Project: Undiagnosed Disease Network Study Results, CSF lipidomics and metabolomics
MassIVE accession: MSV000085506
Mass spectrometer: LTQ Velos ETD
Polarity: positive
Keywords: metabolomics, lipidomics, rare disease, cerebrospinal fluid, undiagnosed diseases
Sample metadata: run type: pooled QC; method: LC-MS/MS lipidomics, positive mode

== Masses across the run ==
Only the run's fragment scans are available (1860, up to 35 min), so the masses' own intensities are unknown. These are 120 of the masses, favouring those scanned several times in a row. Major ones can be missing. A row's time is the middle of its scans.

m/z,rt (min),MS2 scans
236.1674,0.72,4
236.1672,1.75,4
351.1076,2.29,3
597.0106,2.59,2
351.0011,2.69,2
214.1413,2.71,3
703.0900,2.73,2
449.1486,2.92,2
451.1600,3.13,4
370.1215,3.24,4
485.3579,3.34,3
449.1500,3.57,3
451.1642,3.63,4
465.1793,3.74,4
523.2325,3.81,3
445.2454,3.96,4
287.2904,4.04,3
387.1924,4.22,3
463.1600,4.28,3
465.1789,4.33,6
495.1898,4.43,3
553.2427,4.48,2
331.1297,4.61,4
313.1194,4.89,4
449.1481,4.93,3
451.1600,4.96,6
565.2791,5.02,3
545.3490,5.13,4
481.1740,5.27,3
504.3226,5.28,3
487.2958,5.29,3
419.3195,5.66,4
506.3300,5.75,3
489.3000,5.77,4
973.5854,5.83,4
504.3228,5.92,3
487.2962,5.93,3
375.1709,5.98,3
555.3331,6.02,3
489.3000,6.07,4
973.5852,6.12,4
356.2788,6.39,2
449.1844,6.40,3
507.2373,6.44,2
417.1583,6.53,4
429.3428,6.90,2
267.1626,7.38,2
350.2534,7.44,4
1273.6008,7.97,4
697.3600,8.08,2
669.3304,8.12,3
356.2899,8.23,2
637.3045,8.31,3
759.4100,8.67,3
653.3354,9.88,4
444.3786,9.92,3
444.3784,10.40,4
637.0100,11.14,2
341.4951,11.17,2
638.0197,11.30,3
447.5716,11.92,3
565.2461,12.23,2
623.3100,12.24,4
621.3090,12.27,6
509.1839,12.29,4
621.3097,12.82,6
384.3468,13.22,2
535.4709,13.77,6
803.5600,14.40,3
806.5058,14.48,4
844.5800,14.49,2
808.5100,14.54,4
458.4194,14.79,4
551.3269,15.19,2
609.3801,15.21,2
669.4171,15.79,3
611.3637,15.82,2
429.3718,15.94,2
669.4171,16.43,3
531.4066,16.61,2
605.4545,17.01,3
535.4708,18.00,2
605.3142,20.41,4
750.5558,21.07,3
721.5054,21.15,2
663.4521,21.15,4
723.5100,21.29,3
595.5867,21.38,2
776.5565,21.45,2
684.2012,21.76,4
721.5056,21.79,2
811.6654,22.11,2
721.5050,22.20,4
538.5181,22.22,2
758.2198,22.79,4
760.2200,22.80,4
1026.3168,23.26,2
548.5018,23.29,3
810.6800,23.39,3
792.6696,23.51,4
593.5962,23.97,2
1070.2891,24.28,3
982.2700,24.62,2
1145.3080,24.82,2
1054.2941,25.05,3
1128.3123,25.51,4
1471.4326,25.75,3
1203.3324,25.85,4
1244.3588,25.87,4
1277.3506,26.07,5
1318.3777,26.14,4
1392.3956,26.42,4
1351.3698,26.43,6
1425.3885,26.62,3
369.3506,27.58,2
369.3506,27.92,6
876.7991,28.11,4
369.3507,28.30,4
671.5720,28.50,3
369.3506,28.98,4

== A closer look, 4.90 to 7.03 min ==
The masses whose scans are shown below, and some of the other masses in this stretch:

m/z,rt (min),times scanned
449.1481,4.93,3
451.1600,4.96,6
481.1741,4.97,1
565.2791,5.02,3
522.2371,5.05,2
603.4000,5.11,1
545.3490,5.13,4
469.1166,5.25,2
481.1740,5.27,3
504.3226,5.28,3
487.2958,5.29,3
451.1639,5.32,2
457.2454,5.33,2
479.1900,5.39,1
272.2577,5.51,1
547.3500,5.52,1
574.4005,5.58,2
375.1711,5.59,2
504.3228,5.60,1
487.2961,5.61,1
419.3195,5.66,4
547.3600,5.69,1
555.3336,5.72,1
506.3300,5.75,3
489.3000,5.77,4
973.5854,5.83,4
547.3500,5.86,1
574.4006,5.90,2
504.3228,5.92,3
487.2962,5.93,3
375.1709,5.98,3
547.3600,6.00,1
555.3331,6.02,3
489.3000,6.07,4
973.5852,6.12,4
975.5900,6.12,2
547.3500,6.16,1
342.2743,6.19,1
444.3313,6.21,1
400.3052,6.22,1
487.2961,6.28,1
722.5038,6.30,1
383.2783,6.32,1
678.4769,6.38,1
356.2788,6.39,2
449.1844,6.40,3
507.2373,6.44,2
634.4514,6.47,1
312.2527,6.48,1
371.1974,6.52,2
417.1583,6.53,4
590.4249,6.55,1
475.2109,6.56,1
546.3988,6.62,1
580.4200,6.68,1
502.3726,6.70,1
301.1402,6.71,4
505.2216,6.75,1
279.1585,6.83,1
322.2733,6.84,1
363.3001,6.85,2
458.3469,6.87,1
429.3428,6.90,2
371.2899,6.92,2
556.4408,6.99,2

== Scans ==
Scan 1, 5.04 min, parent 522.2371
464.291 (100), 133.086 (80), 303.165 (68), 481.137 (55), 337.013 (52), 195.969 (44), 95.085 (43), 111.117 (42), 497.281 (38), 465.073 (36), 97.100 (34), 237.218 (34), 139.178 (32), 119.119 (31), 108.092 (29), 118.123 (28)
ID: Tentative composition C32H32N3O4+. A better scan would help confirm this.

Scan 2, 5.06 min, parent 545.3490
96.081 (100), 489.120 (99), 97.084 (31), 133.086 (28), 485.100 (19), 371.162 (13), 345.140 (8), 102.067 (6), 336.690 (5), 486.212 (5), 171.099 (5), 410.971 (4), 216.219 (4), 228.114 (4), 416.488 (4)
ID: Tentative composition C31H50N2O4P+. Another ion of the same compound would help confirm this. Much of the strong signal is not assigned to this ion.

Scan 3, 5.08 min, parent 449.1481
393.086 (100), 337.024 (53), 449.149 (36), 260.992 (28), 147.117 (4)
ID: Losses from the precursor: C4H8 to 393.086. Ranked ion formulas (unconfirmed): C19H31O8P2+, score 0.32. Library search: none.

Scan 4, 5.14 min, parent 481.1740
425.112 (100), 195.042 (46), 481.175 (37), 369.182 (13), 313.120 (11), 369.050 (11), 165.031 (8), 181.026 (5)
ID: Losses from the precursor: C4H8 to 425.112. Ranked ion formulas (unconfirmed): C20H35O9P2+, score 0.49; C25H31NaO6P+, score 0.22. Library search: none.

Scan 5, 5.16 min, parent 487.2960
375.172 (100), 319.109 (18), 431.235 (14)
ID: Tentatively CC(C)(C)c1cc2c(c(C(C)(C)C)c1)OP(=O)(O)Oc1c(cc(C(C)(C)C)cc1C(C)(C)C)C2 (C29H43O4P, [M+H]+).
Candidates for C29H43O4P [M+H]+, with the chance of each: CC(C)(C)c1cc2c(c(C(C)(C)C)c1)OP(=O)(O)Oc1c(cc(C(C)(C)C)cc1C(C)(C)C)C2 (0.54); CC(C)(C)c1ccc2c(C(C)(C)C)c1Cc1c(C(C)(C)C)ccc(c1C(C)(C)C)OP(=O)(O)O2 (0.04); COP1(=O)Oc2c(cc(C(C)(C)C)cc2C(C)(C)C)-c2cc(C(C)(C)C)cc(C(C)(C)C)c2O1 (0.04); CC(C)(C)c1cc2c(c(C(C)(C)C)c1)Cc1c(cc(C(C)(C)C)cc1C(C)(C)C)OP(=O)(O)O2 (0.04); other (0.34)
Peak formulas, by exact mass: 319.109: C17H20O4P+; 375.172: C21H28O4P+; 431.235: C25H36O4P+ (C4H8 lost)

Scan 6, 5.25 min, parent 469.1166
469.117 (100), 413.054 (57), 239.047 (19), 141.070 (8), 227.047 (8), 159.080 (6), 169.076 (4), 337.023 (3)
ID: Losses from the precursor: C4H8 to 413.054. Low-mass fragments fit 141.070 C11H9+. No confident formula. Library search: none.

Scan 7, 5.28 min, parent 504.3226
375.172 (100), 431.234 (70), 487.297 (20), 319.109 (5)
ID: Appears at about the same time as scan 5, and the two masses fit one molecule, C29H43O4P, as [M+H]+ there and [M+NH4]+ here. The ion is then C29H47NO4P+.
Candidates for C29H43O4P [M+NH4]+, with the chance of each: CC(C)(C)c1cc2c(c(C(C)(C)C)c1)OP(=O)(O)Oc1c(cc(C(C)(C)C)cc1C(C)(C)C)C2 (0.47); other (0.53)
Peak formulas, by exact mass: 319.109: C17H20O4P+; 375.172: C21H28O4P+; 431.234: C25H36O4P+ (C4H11N lost); 487.297: C29H44O4P+ (NH3 lost)

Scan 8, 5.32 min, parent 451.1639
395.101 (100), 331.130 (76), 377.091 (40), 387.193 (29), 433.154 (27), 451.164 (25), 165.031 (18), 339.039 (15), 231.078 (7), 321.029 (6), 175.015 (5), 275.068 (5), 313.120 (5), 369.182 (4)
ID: Losses from the precursor: H2O to 433.154, C4H8 to 395.101. Ranked ion formulas (unconfirmed): C19H33O8P2+, score 0.63. If right, neutral C19H32O8P2, [M+H]+. Assuming C19H33O8P2+: assigned ions: 433.154 C19H31O7P2+, 395.101 C15H25O8P2+, 377.091 C15H23O7P2+, 369.182 C19H30O5P+, 339.039 C11H17O8P2+, 321.029 C11H15O7P2+, 313.120 C15H22O5P+, 231.078 C10H16O4P+, 175.015 C6H8O4P+, 165.031 C5H10O4P+. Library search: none.

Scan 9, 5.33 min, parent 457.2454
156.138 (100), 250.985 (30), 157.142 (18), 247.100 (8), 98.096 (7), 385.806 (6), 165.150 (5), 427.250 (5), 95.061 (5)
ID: Low-mass fragments fit 156.138 C9H18NO+, 98.096 C6H12N+. No confident formula. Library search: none.

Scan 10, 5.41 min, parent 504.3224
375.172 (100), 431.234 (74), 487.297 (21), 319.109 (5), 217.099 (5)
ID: This mass peaks at the same time as that of scan 5, and together they fit one molecule, C29H43O4P, as [M+H]+ there and [M+NH4]+ here. The ion is then C29H47NO4P+.
Candidates for C29H43O4P [M+NH4]+, with the chance of each: CC(C)(C)c1cc2c(c(C(C)(C)C)c1)OP(=O)(O)Oc1c(cc(C(C)(C)C)cc1C(C)(C)C)C2 (0.47); other (0.53)
Peak formulas, by exact mass: 217.099: C10H18O3P+; 319.109: C17H20O4P+; 375.172: C21H28O4P+; 431.234: C25H36O4P+ (C4H11N lost); 487.297: C29H44O4P+ (NH3 lost)

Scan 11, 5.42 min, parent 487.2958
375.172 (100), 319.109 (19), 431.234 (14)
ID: Tentatively CC(C)(C)c1cc2c(c(C(C)(C)C)c1)OP(=O)(O)Oc1c(cc(C(C)(C)C)cc1C(C)(C)C)C2 (C29H43O4P, [M+H]+).
Candidates for C29H43O4P [M+H]+, with the chance of each: CC(C)(C)c1cc2c(c(C(C)(C)C)c1)OP(=O)(O)Oc1c(cc(C(C)(C)C)cc1C(C)(C)C)C2 (0.54); CC(C)(C)c1ccc2c(C(C)(C)C)c1Cc1c(C(C)(C)C)ccc(c1C(C)(C)C)OP(=O)(O)O2 (0.04); COP1(=O)Oc2c(cc(C(C)(C)C)cc2C(C)(C)C)-c2cc(C(C)(C)C)cc(C(C)(C)C)c2O1 (0.04); CC(C)(C)c1cc2c(c(C(C)(C)C)c1)Cc1c(cc(C(C)(C)C)cc1C(C)(C)C)OP(=O)(O)O2 (0.04); other (0.34)
Peak formulas, by exact mass: 319.109: C17H20O4P+; 375.172: C21H28O4P+; 431.234: C25H36O4P+ (C4H8 lost)

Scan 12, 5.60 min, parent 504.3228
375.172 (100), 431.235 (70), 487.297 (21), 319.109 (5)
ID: Tentative composition C29H47NO4P+.
Candidates for C29H43O4P [M+NH4]+, with the chance of each: CC(C)(C)c1cc2c(c(C(C)(C)C)c1)OP(=O)(O)Oc1c(cc(C(C)(C)C)cc1C(C)(C)C)C2 (0.47); other (0.53)
Peak formulas, by exact mass: 319.109: C17H20O4P+; 375.172: C21H28O4P+; 431.235: C25H36O4P+ (C4H11N lost); 487.297: C29H44O4P+ (NH3 lost)

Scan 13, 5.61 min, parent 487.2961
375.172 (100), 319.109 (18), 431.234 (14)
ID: Tentatively CC(C)(C)c1cc2c(c(C(C)(C)C)c1)OP(=O)(O)Oc1c(cc(C(C)(C)C)cc1C(C)(C)C)C2 (C29H43O4P, [M+H]+).
Candidates for C29H43O4P [M+H]+, with the chance of each: CC(C)(C)c1cc2c(c(C(C)(C)C)c1)OP(=O)(O)Oc1c(cc(C(C)(C)C)cc1C(C)(C)C)C2 (0.54); CC(C)(C)c1ccc2c(C(C)(C)C)c1Cc1c(C(C)(C)C)ccc(c1C(C)(C)C)OP(=O)(O)O2 (0.04); COP1(=O)Oc2c(cc(C(C)(C)C)cc2C(C)(C)C)-c2cc(C(C)(C)C)cc(C(C)(C)C)c2O1 (0.04); CC(C)(C)c1cc2c(c(C(C)(C)C)c1)Cc1c(cc(C(C)(C)C)cc1C(C)(C)C)OP(=O)(O)O2 (0.04); other (0.34)
Peak formulas, by exact mass: 319.109: C17H20O4P+; 375.172: C21H28O4P+; 431.234: C25H36O4P+ (C4H8 lost)

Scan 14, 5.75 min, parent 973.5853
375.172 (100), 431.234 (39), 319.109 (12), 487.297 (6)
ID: Tentative composition C58H87O8P2+.
Peak formulas, by exact mass: 319.109: C17H20O4P+; 375.172: C21H28O4P+; 431.234: C25H36O4P+; 487.297: C29H44O4P+

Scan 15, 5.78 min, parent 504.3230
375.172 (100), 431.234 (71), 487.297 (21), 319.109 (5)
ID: Tentative composition C29H47NO4P+.
Candidates for C29H43O4P [M+NH4]+, with the chance of each: CC(C)(C)c1cc2c(c(C(C)(C)C)c1)OP(=O)(O)Oc1c(cc(C(C)(C)C)cc1C(C)(C)C)C2 (0.47); other (0.53)
Peak formulas, by exact mass: 319.109: C17H20O4P+; 375.172: C21H28O4P+; 431.234: C25H36O4P+ (C4H11N lost); 487.297: C29H44O4P+ (NH3 lost)

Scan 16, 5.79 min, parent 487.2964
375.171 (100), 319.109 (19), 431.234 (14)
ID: Tentatively CC(C)(C)c1cc2c(c(C(C)(C)C)c1)OP(=O)(O)Oc1c(cc(C(C)(C)C)cc1C(C)(C)C)C2 (C29H43O4P, [M+H]+).
Candidates for C29H43O4P [M+H]+, with the chance of each: CC(C)(C)c1cc2c(c(C(C)(C)C)c1)OP(=O)(O)Oc1c(cc(C(C)(C)C)cc1C(C)(C)C)C2 (0.54); CC(C)(C)c1ccc2c(C(C)(C)C)c1Cc1c(C(C)(C)C)ccc(c1C(C)(C)C)OP(=O)(O)O2 (0.04); COP1(=O)Oc2c(cc(C(C)(C)C)cc2C(C)(C)C)-c2cc(C(C)(C)C)cc(C(C)(C)C)c2O1 (0.04); CC(C)(C)c1cc2c(c(C(C)(C)C)c1)Cc1c(cc(C(C)(C)C)cc1C(C)(C)C)OP(=O)(O)O2 (0.04); other (0.34)
Peak formulas, by exact mass: 319.109: C17H20O4P+; 375.171: C21H28O4P+; 431.234: C25H36O4P+ (C4H8 lost)

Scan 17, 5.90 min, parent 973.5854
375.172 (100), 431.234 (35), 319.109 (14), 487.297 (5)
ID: Tentative composition C58H87O8P2+.
Peak formulas, by exact mass: 319.109: C17H20O4P+; 375.172: C21H28O4P+; 431.234: C25H36O4P+; 487.297: C29H44O4P+

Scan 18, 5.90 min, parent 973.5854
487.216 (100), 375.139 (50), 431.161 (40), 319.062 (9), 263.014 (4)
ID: Tentative composition C58H87O8P2+. A better scan would help confirm this.
Peak formulas, by exact mass: 487.216: C27H37O4P2+

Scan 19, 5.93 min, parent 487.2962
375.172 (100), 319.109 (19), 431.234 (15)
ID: Tentatively CC(C)(C)c1cc2c(c(C(C)(C)C)c1)OP(=O)(O)Oc1c(cc(C(C)(C)C)cc1C(C)(C)C)C2 (C29H43O4P, [M+H]+). Likely class: Organic phosphoric acids and derivatives.
Candidates for C29H43O4P [M+H]+, with the chance of each: CC(C)(C)c1cc2c(c(C(C)(C)C)c1)OP(=O)(O)Oc1c(cc(C(C)(C)C)cc1C(C)(C)C)C2 (0.54); CC(C)(C)c1ccc2c(C(C)(C)C)c1Cc1c(C(C)(C)C)ccc(c1C(C)(C)C)OP(=O)(O)O2 (0.04); COP1(=O)Oc2c(cc(C(C)(C)C)cc2C(C)(C)C)-c2cc(C(C)(C)C)cc(C(C)(C)C)c2O1 (0.04); CC(C)(C)c1cc2c(c(C(C)(C)C)c1)Cc1c(cc(C(C)(C)C)cc1C(C)(C)C)OP(=O)(O)O2 (0.04); other (0.34)
Peak formulas, by exact mass: 319.109: C17H20O4P+; 375.172: C21H28O4P+; 431.234: C25H36O4P+ (C4H8 lost)

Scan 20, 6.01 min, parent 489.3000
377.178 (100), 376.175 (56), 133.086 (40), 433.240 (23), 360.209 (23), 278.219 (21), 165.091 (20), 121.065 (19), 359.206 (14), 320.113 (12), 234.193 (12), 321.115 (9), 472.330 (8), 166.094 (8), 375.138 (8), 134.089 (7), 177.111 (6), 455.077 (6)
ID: Low-mass fragments fit 165.091 C10H13O2+, 133.086 C6H13O3+, 121.065 C8H9O+. Often a marker: 133.086 (polyethylene glycol unit); isomers are possible. No confident formula. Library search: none.

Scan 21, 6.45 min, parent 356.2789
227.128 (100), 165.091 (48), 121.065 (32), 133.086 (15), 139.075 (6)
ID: Ion formula C20H38NO4+; adduct and structure open. Likely class: Benzene and substituted derivatives.
Peak formulas, by exact mass: 121.065: C8H9O+; 139.075: C8H11O2+; 165.091: C10H13O2+; 227.128: C12H19O4+

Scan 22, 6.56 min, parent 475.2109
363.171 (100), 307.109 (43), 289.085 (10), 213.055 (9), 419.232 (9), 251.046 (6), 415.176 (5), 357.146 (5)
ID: No confident formula. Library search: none.

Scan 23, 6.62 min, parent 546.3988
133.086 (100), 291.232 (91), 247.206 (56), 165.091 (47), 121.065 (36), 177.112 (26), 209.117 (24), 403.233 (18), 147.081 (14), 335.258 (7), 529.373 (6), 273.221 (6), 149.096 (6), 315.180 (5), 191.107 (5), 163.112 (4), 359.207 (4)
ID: [M+NH4]+ of C29H52O8; a weak lead is CCCCCCCCCc1ccc(OCCOCCOCCOCCOCCOCCOCCO)cc1 or something close to it.
Candidates for C29H52O8 [M+NH4]+, with the chance of each: CCCCCCCCCc1ccc(OCCOCCOCCOCCOCCOCCOCCO)cc1 (0.21); CCCCCCC(C)(C)c1ccc(OCCOCCOCCOCCOCCOCCOCCO)cc1 (0.17); other (0.62)
Peak formulas, by exact mass: 121.065: C8H9O+; 147.081: C10H11O+; 149.096: C10H13O+; 163.112: C11H15O+; 165.091: C10H13O2+; 191.107: C12H15O2+; 209.117: C12H17O3+; 247.206: C17H27O+; 273.221: C19H29O+; 291.232: C19H31O2+; 315.180: C16H27O6+; 359.207: C18H31O7+; 403.233: C20H35O8+; 529.373: C29H53O8+ (NH3 lost)

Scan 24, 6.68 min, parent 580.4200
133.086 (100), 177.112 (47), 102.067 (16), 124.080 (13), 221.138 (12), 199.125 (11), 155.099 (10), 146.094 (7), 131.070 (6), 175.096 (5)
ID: Low-mass fragments fit 133.086 C6H13O3+, 131.070 C6H11O3+. Often a marker: 133.086 (polyethylene glycol unit); isomers are possible. Ranked ion formulas (unconfirmed): C33H58NO7+, score 0.43. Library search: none.

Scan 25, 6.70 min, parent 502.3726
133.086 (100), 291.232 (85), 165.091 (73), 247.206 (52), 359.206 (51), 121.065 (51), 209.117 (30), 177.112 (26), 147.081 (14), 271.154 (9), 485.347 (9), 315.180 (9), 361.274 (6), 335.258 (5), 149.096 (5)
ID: [M+NH4]+ of C27H48O7; a weak lead is CCCCCCCCCc1ccc(OCCOCCOCCOCCOCCOCCO)cc1 or something close to it. Likely class: Benzene and substituted derivatives.
Candidates for C27H48O7 [M+NH4]+, with the chance of each: CCCCCCCCCc1ccc(OCCOCCOCCOCCOCCOCCO)cc1 (0.37); CCCCCCC(C)(C)c1ccc(OCCOCCOCCOCCOCCOCCO)cc1 (0.29); CCC(C)CCC(CC)c1ccc(OCCOCCOCCOCCOCCOCCO)cc1 (0.04); other (0.30)
Peak formulas, by exact mass: 121.065: C8H9O+; 147.081: C10H11O+; 149.096: C10H13O+; 165.091: C10H13O2+; 209.117: C12H17O3+; 247.206: C17H27O+; 271.154: C14H23O5+; 315.180: C16H27O6+; 359.206: C18H31O7+; 485.347: C27H49O7+ (NH3 lost)

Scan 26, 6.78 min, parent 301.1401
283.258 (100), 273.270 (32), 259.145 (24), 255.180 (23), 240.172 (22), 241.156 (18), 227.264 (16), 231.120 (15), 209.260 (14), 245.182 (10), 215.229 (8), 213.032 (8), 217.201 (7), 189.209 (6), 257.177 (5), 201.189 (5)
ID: Tentative composition C16H22NaO4+.

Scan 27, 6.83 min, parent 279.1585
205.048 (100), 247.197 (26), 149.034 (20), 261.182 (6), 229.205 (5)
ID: Tentative composition C16H23O4+. Much of the strong signal is not assigned to this ion.

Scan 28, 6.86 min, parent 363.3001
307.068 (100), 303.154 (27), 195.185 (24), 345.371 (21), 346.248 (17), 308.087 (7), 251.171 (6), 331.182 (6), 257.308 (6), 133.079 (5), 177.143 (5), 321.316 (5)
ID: Tentative composition C22H39N2O2+. Another ion of the same compound would help confirm this. Much of the strong signal is not assigned to this ion.

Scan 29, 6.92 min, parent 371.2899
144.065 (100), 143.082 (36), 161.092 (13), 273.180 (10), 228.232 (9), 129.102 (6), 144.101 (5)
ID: C20H39N2O4+; most likely C20H38N2O4 as [M+H]+. No structure assigned.
Candidates for C20H38N2O4 [M+H]+, with the chance of each: CCCCCCCCCCCCCC(=O)NC(CCC(N)=O)C(=O)OC (in silico) (0.23); other (0.77)
Peak formulas, by exact mass: 129.102: C6H13N2O+; 143.082: C6H11N2O2+; 144.065: C6H10NO3+; 144.101: C7H14NO2+; 161.092: C6H13N2O3+; 228.232: C14H30NO+; 273.180: C13H25N2O4+ (C7H14 lost)

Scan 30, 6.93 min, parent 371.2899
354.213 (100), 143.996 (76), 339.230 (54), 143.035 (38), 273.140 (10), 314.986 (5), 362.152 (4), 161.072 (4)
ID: Ion formula C20H39N2O4+; adduct and structure open. A better scan would help confirm this. Much of the strong signal is not assigned to this ion.

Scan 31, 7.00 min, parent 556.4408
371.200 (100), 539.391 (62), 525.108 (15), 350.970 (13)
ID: Ion formula C28H62NO9+; adduct and structure open. A better scan would help confirm this. Much of the strong signal is not assigned to this ion.

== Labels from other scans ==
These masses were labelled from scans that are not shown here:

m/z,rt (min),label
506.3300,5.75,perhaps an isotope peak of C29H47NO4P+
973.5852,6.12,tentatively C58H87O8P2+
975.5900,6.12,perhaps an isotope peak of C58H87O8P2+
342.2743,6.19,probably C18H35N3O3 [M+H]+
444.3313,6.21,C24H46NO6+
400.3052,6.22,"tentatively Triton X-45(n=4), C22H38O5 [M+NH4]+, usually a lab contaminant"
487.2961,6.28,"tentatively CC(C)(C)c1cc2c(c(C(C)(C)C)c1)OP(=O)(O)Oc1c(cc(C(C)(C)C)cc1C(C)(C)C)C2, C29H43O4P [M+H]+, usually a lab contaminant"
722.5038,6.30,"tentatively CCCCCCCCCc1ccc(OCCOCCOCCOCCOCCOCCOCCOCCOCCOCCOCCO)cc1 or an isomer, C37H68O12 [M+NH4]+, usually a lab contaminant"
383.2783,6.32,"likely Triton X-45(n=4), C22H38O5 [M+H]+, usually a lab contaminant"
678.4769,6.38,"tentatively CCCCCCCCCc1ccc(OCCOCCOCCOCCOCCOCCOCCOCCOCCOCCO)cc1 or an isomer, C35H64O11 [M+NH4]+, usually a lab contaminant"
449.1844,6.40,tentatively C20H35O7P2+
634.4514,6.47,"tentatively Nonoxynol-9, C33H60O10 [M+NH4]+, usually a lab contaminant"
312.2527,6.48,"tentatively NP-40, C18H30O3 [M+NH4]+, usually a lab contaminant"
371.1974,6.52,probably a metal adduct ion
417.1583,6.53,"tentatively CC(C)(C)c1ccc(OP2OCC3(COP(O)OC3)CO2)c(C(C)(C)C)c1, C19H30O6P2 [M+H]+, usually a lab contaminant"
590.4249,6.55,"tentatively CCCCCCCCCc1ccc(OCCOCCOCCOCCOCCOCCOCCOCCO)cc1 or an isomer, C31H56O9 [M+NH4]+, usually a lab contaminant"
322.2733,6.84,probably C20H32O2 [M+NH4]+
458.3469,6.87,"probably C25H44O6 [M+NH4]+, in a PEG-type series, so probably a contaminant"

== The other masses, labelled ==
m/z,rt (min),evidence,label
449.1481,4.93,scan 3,unassigned
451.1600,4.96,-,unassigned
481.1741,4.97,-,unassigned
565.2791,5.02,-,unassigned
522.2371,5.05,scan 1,tentatively C32H32N3O4+
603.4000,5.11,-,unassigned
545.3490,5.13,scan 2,tentatively C31H50N2O4P+ (the spectrum may be mixed)
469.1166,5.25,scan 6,unassigned
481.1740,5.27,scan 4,unassigned
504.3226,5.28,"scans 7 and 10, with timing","probably [M+NH4]+ of the molecule that gives 487.2958 (C29H43O4P), usually a lab contaminant"
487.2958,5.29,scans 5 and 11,"tentatively CC(C)(C)c1cc2c(c(C(C)(C)C)c1)OP(=O)(O)Oc1c(cc(C(C)(C)C)cc1C(C)(C)C)C2, C29H43O4P [M+H]+, usually a lab contaminant"
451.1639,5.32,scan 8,unassigned
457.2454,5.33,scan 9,unassigned
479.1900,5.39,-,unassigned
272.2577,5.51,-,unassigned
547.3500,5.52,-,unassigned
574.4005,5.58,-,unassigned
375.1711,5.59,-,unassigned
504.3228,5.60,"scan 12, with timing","probably [M+NH4]+ of the molecule that gives 487.2961 (C29H43O4P), usually a lab contaminant"
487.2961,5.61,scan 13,"tentatively CC(C)(C)c1cc2c(c(C(C)(C)C)c1)OP(=O)(O)Oc1c(cc(C(C)(C)C)cc1C(C)(C)C)C2, C29H43O4P [M+H]+, usually a lab contaminant"
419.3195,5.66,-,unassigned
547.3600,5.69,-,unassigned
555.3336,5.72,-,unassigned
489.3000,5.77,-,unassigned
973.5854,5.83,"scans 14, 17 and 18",tentatively C58H87O8P2+
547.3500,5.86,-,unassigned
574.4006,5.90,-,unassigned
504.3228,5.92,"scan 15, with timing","probably [M+NH4]+ of the molecule that gives 487.2962 (C29H43O4P), usually a lab contaminant"
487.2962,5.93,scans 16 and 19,"tentatively CC(C)(C)c1cc2c(c(C(C)(C)C)c1)OP(=O)(O)Oc1c(cc(C(C)(C)C)cc1C(C)(C)C)C2, C29H43O4P [M+H]+, usually a lab contaminant"
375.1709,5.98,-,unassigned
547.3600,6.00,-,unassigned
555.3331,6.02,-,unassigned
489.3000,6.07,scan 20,unassigned
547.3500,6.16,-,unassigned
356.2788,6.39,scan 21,C20H38NO4+
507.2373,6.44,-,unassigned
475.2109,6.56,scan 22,unassigned
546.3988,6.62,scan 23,"tentatively CCCCCCCCCc1ccc(OCCOCCOCCOCCOCCOCCOCCO)cc1 or an isomer, C29H52O8 [M+NH4]+, usually a lab contaminant"
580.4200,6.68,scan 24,unassigned
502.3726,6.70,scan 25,"tentatively CCCCCCCCCc1ccc(OCCOCCOCCOCCOCCOCCO)cc1 or an isomer, C27H48O7 [M+NH4]+, usually a lab contaminant"
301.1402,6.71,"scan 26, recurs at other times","tentatively C16H22NaO4+ (perhaps background, or a peak's tail)"
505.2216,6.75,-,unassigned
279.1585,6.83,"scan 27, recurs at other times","tentatively C16H23O4+ (the spectrum may be mixed) (perhaps background, or a peak's tail)"
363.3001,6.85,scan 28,tentatively C22H39N2O2+ (the spectrum may be mixed)
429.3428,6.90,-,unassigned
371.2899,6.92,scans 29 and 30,probably C20H38N2O4 [M+H]+
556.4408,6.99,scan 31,probably C28H62NO9+ (the spectrum may be mixed)

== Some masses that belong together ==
- At 5.29 min, 2 masses probably come from one molecule, tentatively CC(C)(C)c1cc2c(c(C(C)(C)C)c1)OP(=O)(O)Oc1c(cc(C(C)(C)C)cc1C(C)(C)C)C2 (C29H43O4P), usually a lab contaminant: 487.2958 [M+H]+ and 504.3226 [M+NH4]+.
- At 5.61 min, 2 masses probably come from one molecule, tentatively CC(C)(C)c1cc2c(c(C(C)(C)C)c1)OP(=O)(O)Oc1c(cc(C(C)(C)C)cc1C(C)(C)C)C2 (C29H43O4P), usually a lab contaminant: 487.2961 [M+H]+ and 504.3228 [M+NH4]+.
- At 5.93 min, 2 masses probably come from one molecule, tentatively CC(C)(C)c1cc2c(c(C(C)(C)C)c1)OP(=O)(O)Oc1c(cc(C(C)(C)C)cc1C(C)(C)C)C2 (C29H43O4P), usually a lab contaminant: 487.2962 [M+H]+ and 504.3228 [M+NH4]+.